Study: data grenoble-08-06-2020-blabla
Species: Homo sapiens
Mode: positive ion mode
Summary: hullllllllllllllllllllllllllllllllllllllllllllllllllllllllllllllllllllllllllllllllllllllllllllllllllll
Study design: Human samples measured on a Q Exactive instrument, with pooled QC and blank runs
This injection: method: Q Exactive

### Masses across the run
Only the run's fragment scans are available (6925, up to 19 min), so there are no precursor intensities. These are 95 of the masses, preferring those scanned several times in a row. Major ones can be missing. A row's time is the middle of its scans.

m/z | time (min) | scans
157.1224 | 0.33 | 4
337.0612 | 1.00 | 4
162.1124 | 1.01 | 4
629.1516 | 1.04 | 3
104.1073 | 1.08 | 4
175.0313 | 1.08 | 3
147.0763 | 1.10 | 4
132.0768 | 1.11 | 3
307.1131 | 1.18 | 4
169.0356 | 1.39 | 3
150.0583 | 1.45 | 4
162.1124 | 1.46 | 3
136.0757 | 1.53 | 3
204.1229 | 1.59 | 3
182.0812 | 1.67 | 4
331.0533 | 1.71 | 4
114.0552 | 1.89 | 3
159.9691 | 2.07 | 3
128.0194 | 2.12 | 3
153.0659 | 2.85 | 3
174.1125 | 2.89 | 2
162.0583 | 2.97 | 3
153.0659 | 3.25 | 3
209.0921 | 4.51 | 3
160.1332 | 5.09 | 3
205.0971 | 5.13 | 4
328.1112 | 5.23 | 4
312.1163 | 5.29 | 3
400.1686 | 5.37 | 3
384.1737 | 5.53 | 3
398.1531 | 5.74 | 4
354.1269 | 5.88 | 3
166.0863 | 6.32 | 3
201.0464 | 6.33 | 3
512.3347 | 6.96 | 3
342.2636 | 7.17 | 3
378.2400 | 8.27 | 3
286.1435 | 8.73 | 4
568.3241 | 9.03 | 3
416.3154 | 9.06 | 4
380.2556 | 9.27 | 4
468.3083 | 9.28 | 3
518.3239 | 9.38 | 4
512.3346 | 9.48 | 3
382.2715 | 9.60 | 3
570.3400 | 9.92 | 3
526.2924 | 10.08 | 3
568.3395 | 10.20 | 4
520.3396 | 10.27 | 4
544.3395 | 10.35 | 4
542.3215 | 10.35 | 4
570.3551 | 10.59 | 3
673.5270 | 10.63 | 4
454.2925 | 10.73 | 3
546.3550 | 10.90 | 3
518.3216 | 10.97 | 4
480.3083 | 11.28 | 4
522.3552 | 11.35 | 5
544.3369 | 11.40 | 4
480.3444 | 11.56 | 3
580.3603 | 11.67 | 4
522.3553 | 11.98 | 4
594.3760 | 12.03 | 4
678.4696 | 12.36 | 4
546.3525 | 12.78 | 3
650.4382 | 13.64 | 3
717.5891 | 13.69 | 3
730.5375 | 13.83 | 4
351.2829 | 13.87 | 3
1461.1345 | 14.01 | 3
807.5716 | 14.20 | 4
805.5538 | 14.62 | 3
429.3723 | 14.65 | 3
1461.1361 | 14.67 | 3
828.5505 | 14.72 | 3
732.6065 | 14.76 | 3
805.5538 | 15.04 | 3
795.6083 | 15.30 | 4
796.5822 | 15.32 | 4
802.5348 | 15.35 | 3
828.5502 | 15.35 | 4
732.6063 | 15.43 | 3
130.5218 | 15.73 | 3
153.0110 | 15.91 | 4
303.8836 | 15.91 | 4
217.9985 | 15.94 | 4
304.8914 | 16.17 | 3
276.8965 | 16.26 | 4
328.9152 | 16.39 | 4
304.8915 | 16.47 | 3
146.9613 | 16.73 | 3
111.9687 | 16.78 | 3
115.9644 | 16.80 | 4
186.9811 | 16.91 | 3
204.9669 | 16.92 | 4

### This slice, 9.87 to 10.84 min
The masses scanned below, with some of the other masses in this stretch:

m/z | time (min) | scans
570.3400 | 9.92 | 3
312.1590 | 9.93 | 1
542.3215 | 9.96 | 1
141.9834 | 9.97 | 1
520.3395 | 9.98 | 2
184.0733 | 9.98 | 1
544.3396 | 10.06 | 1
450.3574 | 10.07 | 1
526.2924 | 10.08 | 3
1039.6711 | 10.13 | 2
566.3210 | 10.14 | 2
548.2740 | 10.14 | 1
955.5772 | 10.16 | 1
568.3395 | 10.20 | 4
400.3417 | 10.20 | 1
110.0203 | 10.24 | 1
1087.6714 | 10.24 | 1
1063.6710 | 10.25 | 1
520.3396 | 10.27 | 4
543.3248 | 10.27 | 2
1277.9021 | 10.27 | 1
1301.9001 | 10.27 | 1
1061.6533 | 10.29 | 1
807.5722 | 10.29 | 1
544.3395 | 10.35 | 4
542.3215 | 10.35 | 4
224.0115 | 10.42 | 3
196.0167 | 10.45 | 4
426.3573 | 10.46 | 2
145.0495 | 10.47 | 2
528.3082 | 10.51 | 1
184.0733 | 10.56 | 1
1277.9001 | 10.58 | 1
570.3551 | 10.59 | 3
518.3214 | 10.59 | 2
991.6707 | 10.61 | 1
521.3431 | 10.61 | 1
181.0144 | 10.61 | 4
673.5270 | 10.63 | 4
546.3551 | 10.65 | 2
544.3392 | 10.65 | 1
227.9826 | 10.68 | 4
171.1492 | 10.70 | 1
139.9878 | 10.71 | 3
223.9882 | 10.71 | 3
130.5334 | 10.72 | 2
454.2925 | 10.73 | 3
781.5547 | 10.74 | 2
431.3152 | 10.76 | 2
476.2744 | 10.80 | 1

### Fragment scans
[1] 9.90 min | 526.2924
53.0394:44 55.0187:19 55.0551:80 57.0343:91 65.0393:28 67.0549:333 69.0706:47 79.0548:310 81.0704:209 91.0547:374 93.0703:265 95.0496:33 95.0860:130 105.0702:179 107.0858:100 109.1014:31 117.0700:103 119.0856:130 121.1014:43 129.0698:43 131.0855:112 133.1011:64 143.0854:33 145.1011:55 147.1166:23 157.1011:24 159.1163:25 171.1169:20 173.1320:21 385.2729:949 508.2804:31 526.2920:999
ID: lysophosphatidylethanolamine; LPE 22:6; C27H44NO7P; [M+H]+.
Peak formulas, by exact mass:
  53.0394 C4H5+
  55.0551 C4H7+
  57.0343 C3H5O+
  67.0549 C5H7+
  69.0706 C5H9+
  79.0548 C6H7+
  81.0704 C6H9+
  91.0547 C7H7+
  93.0703 C7H9+
  95.0860 C7H11+
  105.0702 C8H9+
  107.0858 C8H11+
  117.0700 C9H9+
  119.0856 C9H11+
  121.1014 C9H13+
  129.0698 C10H9+
  131.0855 C10H11+
  133.1011 C10H13+
  145.1011 C11H13+
  526.2920 C27H45NO7P+ precursor

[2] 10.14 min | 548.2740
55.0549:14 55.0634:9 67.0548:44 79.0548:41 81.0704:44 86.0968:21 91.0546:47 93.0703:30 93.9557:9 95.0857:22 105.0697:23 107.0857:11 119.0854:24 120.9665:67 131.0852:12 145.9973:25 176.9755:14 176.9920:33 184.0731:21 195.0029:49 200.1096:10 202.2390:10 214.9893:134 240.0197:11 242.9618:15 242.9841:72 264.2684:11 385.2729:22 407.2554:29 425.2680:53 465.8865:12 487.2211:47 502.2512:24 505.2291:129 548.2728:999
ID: This mass peaks at the same time as that of scan 1, and the two masses fit one molecule, C27H44NO7P, as [M+H]+ there and [M+Na]+ here. Going by this scan only: By mass alone: 107.0857 C8H11+, 105.0697 C8H9+, 95.0857 C7H11+, 93.0703 C7H9+, 91.0546 C7H7+, 86.0968 C5H12N+, 81.0704 C6H9+, 79.0548 C6H7+, 67.0548 C5H7+, 55.0549 C4H7+. Possible markers: 91.0546 (benzyl or tropylium).

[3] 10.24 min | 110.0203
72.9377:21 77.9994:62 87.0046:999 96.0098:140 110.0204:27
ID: Reads as inorganic or metal-containing ion. Confidence 0.92.

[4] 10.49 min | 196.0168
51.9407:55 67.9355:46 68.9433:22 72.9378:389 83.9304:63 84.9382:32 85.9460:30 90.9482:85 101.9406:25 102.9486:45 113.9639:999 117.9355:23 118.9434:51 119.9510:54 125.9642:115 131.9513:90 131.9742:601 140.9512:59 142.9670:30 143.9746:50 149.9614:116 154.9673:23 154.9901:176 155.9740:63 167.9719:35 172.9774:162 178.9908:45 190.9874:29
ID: Reads as inorganic or metal-containing ion. Confidence 0.80.

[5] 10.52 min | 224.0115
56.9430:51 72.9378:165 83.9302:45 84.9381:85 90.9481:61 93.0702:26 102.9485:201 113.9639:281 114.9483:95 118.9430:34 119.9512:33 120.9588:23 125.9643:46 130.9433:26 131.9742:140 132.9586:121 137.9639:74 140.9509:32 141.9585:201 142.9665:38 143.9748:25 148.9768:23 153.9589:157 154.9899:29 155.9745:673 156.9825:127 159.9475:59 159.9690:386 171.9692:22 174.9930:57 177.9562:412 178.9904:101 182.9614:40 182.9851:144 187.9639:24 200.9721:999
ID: Reads as inorganic or metal-containing ion. Confidence 0.80.

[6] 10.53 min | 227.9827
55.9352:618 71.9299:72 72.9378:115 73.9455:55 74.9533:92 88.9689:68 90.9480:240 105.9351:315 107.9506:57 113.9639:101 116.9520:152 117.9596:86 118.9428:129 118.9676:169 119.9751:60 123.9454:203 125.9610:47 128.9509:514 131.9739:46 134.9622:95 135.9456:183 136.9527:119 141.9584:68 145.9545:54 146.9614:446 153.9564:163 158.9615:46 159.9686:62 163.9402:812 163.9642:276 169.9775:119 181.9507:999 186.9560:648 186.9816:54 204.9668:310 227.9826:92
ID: Reads as inorganic or metal-containing ion. Confidence 0.80.

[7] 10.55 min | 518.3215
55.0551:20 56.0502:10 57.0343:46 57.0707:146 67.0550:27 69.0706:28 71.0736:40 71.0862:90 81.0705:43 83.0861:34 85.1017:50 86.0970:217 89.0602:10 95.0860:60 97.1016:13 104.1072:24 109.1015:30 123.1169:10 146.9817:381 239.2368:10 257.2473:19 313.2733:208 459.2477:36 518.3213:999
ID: Likely the lipid LPC 16:0 (C24H50NO7P, [M+Na]+). Confidence 0.72.
Peak formulas, by exact mass:
  55.0551 C4H7+
  57.0343 C3H5O+
  57.0707 C4H9+
  67.0550 C5H7+
  69.0706 C5H9+
  71.0862 C5H11+
  81.0705 C6H9+
  83.0861 C6H11+
  85.1017 C6H13+
  86.0970 C5H12N+
  95.0860 C7H11+
  104.1072 C5H14NO+
  109.1015 C8H13+
  146.9817 C2H5NaO4P+
  518.3213 C24H50NNaO7P+ precursor

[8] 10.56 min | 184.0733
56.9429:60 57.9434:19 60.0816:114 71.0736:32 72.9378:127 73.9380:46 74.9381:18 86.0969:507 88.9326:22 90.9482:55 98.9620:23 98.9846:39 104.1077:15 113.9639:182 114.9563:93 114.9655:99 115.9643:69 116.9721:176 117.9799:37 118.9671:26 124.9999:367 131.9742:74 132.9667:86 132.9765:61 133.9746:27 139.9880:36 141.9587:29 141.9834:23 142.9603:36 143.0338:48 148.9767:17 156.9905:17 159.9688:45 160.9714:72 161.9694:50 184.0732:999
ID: The ion is C5H15NO4P+. A better scan would help confirm this.

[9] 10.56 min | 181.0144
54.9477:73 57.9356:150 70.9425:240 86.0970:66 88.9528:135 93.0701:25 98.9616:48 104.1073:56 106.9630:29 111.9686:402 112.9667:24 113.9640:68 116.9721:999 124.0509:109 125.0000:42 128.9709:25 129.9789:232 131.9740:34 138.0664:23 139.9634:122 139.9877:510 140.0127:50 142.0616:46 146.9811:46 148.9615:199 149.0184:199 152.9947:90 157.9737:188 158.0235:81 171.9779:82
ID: Reads as inorganic or metal-containing ion. Confidence 0.80.

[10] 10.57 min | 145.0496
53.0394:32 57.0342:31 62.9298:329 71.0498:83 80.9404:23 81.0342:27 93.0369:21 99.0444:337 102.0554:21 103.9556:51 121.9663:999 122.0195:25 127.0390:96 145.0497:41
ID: The ion is C6H9O4+. Much of the strong signal is not assigned to this ion.

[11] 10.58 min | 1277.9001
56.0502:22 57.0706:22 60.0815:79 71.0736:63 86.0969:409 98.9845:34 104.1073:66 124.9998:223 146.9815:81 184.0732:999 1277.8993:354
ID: By mass alone: 104.1073 C5H14NO+, 86.0969 C5H12N+.

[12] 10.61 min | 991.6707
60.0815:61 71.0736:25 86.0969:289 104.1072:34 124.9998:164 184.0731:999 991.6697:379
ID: Best ion formula, uncertain: C48H101N2O14P2+. Confidence 0.73.
Peak formulas, by exact mass:
  60.0815 C3H10N+
  86.0969 C5H12N+
  124.9998 C2H6O4P+
  184.0731 C5H15NO4P+
  991.6697 C48H101N2O14P2+ precursor

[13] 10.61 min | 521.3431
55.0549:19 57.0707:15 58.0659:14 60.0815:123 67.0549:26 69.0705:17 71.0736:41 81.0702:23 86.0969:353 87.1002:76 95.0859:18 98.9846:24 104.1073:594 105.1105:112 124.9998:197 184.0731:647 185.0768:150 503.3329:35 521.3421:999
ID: Likely formula C26H50NO7P ([M+H]+, ion C26H51NO7P+). The selected precursor is its M+1 isotope peak. Confidence 0.78.

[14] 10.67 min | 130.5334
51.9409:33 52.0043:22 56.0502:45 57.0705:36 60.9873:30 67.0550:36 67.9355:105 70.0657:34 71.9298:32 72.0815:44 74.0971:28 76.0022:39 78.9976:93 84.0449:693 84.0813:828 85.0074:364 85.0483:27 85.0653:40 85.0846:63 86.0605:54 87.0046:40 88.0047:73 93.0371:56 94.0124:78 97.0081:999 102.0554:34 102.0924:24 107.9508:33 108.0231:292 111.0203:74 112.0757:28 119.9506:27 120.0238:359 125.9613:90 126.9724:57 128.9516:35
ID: No confident match or formula.

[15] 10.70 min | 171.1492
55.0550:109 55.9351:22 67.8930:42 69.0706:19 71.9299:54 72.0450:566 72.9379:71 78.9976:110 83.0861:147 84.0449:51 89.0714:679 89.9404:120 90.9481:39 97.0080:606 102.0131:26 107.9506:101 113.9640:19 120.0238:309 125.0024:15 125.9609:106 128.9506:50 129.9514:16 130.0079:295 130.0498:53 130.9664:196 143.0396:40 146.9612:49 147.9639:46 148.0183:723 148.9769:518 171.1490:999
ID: Likely formula C9H18N2O ([M+H]+, ion C9H19N2O+). Much of the strong signal is not assigned to this ion.

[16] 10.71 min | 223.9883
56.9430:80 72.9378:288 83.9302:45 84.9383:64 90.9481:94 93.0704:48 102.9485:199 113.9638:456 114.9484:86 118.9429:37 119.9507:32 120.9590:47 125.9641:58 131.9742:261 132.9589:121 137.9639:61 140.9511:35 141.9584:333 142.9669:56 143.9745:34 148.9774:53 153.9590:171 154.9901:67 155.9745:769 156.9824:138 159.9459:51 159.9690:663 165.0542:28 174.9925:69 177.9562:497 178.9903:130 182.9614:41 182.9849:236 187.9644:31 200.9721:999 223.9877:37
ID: Reads as inorganic or metal-containing ion. Confidence 0.80.

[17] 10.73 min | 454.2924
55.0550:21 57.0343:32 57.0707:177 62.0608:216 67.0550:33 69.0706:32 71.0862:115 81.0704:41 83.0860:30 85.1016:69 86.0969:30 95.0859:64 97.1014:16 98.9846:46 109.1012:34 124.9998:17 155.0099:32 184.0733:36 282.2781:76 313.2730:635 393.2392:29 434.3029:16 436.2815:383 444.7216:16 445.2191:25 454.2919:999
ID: The ion is C21H45NO7P+.

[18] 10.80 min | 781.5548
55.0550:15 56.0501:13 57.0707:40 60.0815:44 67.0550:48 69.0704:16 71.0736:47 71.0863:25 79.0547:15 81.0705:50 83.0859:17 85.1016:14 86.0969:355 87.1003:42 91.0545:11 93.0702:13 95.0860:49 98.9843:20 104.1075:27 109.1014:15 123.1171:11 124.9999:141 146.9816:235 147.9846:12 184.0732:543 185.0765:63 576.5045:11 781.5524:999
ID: By mass alone: 95.0860 C7H11+, 86.0969 C5H12N+, 81.0705 C6H9+, 67.0550 C5H7+, 60.0815 C3H10N+.

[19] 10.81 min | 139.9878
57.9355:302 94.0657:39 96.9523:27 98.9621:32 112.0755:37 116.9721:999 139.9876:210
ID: Reads as inorganic or metal-containing ion. Confidence 0.80.

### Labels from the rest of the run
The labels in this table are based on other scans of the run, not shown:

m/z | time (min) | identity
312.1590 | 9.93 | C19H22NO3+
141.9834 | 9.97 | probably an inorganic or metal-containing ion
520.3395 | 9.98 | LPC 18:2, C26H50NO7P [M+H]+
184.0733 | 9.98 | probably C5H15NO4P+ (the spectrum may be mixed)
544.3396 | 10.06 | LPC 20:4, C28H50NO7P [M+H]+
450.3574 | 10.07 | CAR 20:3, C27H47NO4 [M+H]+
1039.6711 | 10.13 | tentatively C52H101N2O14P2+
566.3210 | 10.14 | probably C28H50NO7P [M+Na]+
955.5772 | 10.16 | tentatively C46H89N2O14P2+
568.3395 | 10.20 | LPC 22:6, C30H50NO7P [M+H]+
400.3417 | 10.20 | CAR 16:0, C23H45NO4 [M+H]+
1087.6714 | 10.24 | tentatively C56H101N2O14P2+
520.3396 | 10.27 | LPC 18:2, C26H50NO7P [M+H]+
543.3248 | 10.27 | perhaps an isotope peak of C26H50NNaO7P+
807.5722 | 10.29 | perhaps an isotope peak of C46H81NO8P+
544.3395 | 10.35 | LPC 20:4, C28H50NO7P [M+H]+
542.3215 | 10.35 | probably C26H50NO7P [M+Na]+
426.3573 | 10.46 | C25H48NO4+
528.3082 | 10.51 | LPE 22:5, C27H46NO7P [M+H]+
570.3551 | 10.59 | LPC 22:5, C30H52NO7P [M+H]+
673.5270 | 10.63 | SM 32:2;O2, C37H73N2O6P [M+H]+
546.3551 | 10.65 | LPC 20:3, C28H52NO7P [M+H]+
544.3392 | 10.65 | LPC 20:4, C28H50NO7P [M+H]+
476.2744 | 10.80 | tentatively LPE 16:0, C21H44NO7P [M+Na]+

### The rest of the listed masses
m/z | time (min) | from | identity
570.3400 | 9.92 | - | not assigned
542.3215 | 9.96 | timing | probably [M+Na]+ of the molecule that gives 520.3395 (LPC 18:2)
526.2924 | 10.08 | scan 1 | LPE 22:6, C27H44NO7P [M+H]+
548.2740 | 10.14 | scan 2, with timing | probably [M+Na]+ of the molecule that gives 526.2924 (LPE 22:6)
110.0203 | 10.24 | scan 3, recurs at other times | probably an inorganic or metal-containing ion (perhaps background, or a peak's tail)
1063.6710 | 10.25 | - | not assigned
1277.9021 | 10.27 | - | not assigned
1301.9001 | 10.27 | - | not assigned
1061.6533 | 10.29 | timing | probably [2M+Na]+ of the molecule that gives 520.3396 (LPC 18:2)
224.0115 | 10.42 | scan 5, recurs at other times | probably an inorganic or metal-containing ion (perhaps background, or a peak's tail)
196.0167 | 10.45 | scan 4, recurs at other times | probably an inorganic or metal-containing ion (perhaps background, or a peak's tail)
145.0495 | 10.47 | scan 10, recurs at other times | probably C6H9O4+ (the spectrum may be mixed) (perhaps background, or a peak's tail)
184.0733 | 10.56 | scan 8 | probably C5H15NO4P+
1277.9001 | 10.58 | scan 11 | not assigned
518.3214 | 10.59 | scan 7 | likely LPC 16:0, C24H50NO7P [M+Na]+
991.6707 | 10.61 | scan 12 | tentatively C48H101N2O14P2+
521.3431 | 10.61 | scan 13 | perhaps an isotope peak of C26H51NO7P+
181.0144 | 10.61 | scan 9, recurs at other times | probably an inorganic or metal-containing ion (perhaps background, or a peak's tail)
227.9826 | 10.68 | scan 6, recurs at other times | probably an inorganic or metal-containing ion (perhaps background, or a peak's tail)
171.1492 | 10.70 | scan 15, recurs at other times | probably C9H18N2O [M+H]+ (the spectrum may be mixed) (perhaps background, or a peak's tail)
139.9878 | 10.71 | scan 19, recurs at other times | probably an inorganic or metal-containing ion (perhaps background, or a peak's tail)
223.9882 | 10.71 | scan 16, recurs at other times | probably an inorganic or metal-containing ion (perhaps background, or a peak's tail)
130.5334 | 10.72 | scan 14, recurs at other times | not assigned (perhaps background, or a peak's tail)
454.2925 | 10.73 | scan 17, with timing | probably [M+H]+ of the molecule that gives 476.2744 (tentatively LPE 16:0)
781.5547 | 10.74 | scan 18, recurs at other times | not assigned (perhaps background, or a peak's tail)
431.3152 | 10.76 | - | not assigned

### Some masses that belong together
- At 9.98 min, 2 masses probably come from one molecule, LPC 18:2 (C26H50NO7P): 520.3395 [M+H]+ and 542.3215 [M+Na]+.
- At 10.08 min, 2 masses probably come from one molecule, LPE 22:6 (C27H44NO7P): 526.2924 [M+H]+ and 548.2740 [M+Na]+.
- At 10.27 min, 2 masses probably come from one molecule, LPC 18:2 (C26H50NO7P): 520.3396 [M+H]+ and 1061.6533 [2M+Na]+.
- At 10.80 min, 2 masses probably come from one molecule, tentatively LPE 16:0 (C21H44NO7P): 476.2744 [M+Na]+ and 454.2925 [M+H]+.